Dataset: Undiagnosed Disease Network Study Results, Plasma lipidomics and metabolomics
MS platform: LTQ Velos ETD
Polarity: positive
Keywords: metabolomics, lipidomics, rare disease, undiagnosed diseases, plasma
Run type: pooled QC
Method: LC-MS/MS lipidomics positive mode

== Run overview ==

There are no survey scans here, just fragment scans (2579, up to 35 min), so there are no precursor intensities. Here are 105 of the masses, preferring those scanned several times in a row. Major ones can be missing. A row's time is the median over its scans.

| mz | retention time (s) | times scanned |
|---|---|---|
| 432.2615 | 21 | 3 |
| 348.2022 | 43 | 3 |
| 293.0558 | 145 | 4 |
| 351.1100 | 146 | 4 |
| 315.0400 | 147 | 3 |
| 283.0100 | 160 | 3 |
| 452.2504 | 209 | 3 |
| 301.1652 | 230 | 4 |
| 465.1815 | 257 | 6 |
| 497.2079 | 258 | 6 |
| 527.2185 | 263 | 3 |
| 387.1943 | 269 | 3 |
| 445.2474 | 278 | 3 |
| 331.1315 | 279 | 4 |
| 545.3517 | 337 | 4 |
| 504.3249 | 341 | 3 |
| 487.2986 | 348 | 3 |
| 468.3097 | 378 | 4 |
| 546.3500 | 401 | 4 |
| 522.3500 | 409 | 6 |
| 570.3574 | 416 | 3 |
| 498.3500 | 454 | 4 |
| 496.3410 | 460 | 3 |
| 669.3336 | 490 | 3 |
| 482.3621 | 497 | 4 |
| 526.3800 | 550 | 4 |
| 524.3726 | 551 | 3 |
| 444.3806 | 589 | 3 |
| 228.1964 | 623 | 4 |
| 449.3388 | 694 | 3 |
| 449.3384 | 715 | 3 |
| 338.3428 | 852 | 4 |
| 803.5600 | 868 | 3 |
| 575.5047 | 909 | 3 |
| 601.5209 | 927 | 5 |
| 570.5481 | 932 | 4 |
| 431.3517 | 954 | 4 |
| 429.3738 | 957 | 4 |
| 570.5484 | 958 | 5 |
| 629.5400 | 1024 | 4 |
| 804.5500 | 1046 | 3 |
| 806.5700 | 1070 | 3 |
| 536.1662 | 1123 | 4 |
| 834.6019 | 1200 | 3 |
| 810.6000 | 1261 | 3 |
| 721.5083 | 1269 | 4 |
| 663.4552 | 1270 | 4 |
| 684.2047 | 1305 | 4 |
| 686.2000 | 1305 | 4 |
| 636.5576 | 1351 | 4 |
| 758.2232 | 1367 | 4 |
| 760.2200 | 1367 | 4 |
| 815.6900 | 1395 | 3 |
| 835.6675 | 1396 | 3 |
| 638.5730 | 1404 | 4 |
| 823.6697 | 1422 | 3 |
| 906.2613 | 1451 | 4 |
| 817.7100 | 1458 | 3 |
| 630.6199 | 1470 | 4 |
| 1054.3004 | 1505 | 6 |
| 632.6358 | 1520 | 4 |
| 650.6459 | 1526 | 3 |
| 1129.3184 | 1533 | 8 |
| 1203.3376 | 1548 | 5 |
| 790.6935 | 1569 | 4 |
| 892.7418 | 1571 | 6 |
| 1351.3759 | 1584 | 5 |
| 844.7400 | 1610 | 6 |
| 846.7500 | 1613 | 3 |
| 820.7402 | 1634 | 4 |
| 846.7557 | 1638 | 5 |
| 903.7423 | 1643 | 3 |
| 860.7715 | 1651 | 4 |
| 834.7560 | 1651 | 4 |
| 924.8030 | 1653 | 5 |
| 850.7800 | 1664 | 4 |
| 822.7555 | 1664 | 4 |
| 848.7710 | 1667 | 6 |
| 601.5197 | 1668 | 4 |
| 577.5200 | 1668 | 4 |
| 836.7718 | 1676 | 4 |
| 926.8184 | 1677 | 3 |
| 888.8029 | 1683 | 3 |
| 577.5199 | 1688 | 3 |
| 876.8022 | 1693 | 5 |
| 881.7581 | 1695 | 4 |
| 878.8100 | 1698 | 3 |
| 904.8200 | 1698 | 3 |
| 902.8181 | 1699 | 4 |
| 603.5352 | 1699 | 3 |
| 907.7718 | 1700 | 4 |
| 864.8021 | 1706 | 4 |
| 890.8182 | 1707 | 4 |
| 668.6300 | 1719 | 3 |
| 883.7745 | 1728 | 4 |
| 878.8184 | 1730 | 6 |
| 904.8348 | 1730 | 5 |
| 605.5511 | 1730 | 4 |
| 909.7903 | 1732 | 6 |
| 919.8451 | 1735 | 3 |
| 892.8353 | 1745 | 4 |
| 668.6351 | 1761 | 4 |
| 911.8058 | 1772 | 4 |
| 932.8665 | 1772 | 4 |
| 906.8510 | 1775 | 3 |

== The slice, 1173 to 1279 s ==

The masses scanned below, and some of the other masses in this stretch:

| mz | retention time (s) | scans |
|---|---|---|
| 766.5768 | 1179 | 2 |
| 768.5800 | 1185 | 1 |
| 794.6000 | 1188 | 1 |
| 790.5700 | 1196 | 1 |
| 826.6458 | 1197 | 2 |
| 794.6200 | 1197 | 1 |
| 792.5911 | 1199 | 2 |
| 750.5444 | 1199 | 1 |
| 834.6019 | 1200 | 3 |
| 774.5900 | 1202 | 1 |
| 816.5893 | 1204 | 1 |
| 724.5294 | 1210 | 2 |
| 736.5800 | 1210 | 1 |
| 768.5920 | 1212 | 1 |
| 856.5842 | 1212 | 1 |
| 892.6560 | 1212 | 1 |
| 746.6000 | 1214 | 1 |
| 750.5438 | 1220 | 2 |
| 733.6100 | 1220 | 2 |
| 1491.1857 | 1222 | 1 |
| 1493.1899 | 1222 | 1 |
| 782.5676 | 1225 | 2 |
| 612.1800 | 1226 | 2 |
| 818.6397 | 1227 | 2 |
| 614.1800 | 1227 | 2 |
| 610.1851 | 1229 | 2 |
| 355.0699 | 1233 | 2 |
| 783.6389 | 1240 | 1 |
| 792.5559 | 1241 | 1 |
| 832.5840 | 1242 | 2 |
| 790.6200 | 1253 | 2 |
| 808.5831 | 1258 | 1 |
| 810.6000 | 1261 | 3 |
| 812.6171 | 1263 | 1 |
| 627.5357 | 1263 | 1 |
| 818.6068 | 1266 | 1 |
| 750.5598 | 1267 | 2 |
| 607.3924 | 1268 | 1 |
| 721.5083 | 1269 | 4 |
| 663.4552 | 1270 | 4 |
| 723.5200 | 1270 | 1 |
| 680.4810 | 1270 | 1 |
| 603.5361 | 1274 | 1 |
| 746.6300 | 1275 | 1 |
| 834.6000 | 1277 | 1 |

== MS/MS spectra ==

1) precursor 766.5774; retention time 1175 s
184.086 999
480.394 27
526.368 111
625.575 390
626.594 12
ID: Ion formula probably C44H81NO7P+. A better scan would help confirm this. Estimated probability 0.69.
Peak formulas, by exact mass: 526.368 C29H53NO5P+

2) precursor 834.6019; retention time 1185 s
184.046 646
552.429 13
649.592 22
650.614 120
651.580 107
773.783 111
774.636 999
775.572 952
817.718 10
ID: Ion formula probably C48H85NO8P+. Much of the strong signal is not assigned to this ion.

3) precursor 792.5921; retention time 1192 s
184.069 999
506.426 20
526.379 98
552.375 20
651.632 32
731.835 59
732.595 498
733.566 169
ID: Ion formula probably C46H83NO7P+.

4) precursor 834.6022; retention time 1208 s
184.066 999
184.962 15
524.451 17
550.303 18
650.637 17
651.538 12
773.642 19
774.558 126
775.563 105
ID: Ion formula probably C48H85NO8P+. A better scan would help confirm this.

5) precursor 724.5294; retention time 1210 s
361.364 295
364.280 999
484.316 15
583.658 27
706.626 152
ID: Ion formula probably C41H75NO7P+. A better scan would help confirm this.

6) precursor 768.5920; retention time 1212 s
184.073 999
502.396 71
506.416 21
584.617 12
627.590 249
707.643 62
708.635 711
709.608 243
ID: Lipid: PC O-36:4 (C44H82NO7P, [M+H]+).
Peak formulas, by exact mass: 184.073 C5H15NO4P+

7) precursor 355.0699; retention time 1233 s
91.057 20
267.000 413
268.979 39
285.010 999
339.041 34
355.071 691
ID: Likely siloxane background ion. Estimated probability 0.95.

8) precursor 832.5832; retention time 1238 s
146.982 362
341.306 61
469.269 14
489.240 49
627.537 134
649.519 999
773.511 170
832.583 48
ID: Tentatively the lipid PC 38:4 (C46H84NO8P, [M+Na]+). Estimated probability 0.50.
Peak formulas, by exact mass: 146.982 C2H5NaO4P+; 341.306 C21H41O3+; 489.240 C25H39NaO6P+; 627.537 C41H71O4+; 773.511 C43H75NaO8P+ loss of C3H9N; 832.583 C46H84NNaO8P+ precursor

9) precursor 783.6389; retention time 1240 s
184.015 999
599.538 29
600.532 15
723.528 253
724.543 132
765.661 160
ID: Likely the lipid SM 40:3;O2 (C45H87N2O6P, [M+H]+). A better scan would help confirm this. Estimated probability 0.79.

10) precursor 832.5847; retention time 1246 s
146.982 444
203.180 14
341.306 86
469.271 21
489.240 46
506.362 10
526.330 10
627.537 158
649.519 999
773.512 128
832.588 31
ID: Tentatively the lipid PC 38:4 (C46H84NO8P, [M+Na]+). Estimated probability 0.50.
Peak formulas, by exact mass: 146.982 C2H5NaO4P+; 341.306 C21H41O3+; 489.240 C25H39NaO6P+; 627.537 C41H71O4+; 773.512 C43H75NaO8P+ loss of C3H9N; 832.588 C46H84NNaO8P+ precursor

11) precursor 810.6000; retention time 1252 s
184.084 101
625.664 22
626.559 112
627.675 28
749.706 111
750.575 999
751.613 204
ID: Ion formula probably C46H85NO8P+. A better scan would help confirm this.

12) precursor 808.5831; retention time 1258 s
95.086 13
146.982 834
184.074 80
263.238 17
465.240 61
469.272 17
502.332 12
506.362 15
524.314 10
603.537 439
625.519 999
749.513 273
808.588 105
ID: Ion formula probably C44H84NNaO8P+. Estimated probability 0.64. Likely class: Glycerophospholipids.
Peak formulas, by exact mass: 146.982 C2H5NaO4P+; 465.240 C23H39NaO6P+; 603.537 C39H71O4+; 749.513 C41H75NaO8P+ loss of C3H9N; 808.588 C44H84NNaO8P+ precursor

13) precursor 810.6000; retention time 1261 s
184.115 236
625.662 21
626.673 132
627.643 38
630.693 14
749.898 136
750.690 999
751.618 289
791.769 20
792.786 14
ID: Ion formula probably C46H85NO8P+. A better scan would help confirm this. Much of the strong signal is not assigned to this ion.

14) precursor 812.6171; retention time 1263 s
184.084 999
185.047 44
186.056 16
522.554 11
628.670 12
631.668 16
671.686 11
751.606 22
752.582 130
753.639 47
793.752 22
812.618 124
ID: Ion formula probably C46H87NO8P+. A better scan would help confirm this. Much of the strong signal is not assigned to this ion.

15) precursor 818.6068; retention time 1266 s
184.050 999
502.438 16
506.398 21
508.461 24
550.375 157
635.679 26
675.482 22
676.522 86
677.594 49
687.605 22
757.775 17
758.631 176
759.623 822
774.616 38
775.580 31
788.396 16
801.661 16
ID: Ion formula probably C48H85NO7P+. A better scan would help confirm this.

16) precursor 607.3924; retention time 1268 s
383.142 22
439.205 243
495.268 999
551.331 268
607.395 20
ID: Ion C38H56O4P+, likely [M+H]+ of C38H55O4P; structure open. Estimated probability 0.88. Likely class: Organic phosphoric acids and derivatives.
Candidates for C38H55O4P [M+H]+, with the chance of each: CC(C)(C)c1ccc(OP(=O)(Oc2ccc(C(C)(C)C)cc2C(C)(C)C)Oc2ccc(C(C)(C)C)cc2C(C)(C)C)cc1 (in silico), p=0.16; (2-tert-butylphenyl) bis(2,4-ditert-butylphenyl) phosphate, CC(C)(C)c1ccc(OP(=O)(Oc2ccccc2C(C)(C)C)Oc2ccc(C(C)(C)C)cc2C(C)(C)C)c(C(C)(C)C)c1, p=0.04; not listed, p=0.80
Peak formulas, by exact mass: 439.205 C26H32O4P+ loss of C12H24; 495.268 C30H40O4P+ loss of C8H16; 551.331 C34H48O4P+ loss of C4H8; 607.395 C38H56O4P+ precursor

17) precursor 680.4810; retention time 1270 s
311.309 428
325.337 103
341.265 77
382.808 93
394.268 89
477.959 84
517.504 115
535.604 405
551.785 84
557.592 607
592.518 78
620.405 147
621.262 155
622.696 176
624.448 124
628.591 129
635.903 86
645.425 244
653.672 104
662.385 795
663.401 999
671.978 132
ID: Ion formula probably C42H67NO4P+. This ion alone may not settle the call.

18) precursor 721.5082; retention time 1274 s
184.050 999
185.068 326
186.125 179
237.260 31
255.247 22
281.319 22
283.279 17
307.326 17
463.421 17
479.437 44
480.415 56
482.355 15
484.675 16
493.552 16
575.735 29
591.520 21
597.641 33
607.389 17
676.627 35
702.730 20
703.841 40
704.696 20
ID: Ion formula probably C38H73O12+. A better scan would help confirm this. Much of the strong signal is not assigned to this ion.

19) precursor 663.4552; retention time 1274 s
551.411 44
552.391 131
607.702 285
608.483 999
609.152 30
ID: Ion formula C42H64O4P+; adduct and structure open. A better scan would help confirm this.

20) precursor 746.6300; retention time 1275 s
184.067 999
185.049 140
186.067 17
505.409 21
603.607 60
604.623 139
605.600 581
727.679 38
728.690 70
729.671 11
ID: Ion formula probably C42H86N2O6P+. What was isolated is the M+1 isotope of that ion.

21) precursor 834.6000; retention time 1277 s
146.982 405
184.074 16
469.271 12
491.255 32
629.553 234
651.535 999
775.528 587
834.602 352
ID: Ion formula probably C46H86NNaO8P+. Estimated probability 0.59.
Peak formulas, by exact mass: 146.982 C2H5NaO4P+; 629.553 C41H73O4+; 775.528 C43H77NaO8P+ loss of C3H9N; 834.602 C46H86NNaO8P+ precursor

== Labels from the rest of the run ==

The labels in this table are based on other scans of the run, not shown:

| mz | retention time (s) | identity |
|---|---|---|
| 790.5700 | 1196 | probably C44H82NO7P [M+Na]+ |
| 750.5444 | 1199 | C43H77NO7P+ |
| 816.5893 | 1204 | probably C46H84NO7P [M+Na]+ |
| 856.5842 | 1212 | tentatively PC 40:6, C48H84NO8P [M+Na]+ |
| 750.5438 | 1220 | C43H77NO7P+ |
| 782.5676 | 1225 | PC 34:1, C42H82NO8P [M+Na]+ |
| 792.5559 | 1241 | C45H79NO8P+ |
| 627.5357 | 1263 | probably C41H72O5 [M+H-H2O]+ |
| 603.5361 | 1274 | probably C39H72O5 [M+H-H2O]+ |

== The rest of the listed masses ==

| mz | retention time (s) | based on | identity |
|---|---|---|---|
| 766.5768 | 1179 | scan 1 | tentatively C44H81NO7P+ |
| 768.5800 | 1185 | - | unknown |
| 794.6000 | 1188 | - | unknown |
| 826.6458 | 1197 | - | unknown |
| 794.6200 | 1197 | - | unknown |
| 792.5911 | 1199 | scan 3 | tentatively C46H83NO7P+ |
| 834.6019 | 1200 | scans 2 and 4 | tentatively C48H85NO8P+ (the spectrum may be mixed) |
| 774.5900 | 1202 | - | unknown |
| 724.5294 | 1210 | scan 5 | tentatively C41H75NO7P+ |
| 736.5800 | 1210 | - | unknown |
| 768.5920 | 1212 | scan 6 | PC O-36:4, C44H82NO7P [M+H]+ |
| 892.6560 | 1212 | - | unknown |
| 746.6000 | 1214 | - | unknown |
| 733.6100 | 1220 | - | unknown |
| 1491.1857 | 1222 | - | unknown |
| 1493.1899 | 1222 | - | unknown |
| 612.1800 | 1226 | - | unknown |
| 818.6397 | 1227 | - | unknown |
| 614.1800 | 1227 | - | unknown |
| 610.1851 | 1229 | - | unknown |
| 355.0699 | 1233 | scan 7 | probably a siloxane background ion |
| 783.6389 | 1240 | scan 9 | likely SM 40:3;O2, C45H87N2O6P [M+H]+ |
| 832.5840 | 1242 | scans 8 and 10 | tentatively PC 38:4, C46H84NO8P [M+Na]+ |
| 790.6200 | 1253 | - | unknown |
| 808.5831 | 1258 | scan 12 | tentatively C44H84NNaO8P+ |
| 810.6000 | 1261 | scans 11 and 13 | tentatively C46H85NO8P+ |
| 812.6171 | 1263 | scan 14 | tentatively C46H87NO8P+ (the spectrum may be mixed) |
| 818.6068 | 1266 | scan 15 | tentatively C48H85NO7P+ |
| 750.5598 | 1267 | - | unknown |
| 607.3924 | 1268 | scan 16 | probably C38H55O4P [M+H]+ |
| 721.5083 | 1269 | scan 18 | tentatively C38H73O12+ (the spectrum may be mixed) |
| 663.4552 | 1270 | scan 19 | probably C42H64O4P+ |
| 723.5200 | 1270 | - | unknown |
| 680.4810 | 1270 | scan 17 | tentatively C42H67NO4P+ |
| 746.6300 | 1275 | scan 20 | perhaps an isotope peak of C42H86N2O6P+ |
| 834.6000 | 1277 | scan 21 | tentatively C46H86NNaO8P+ |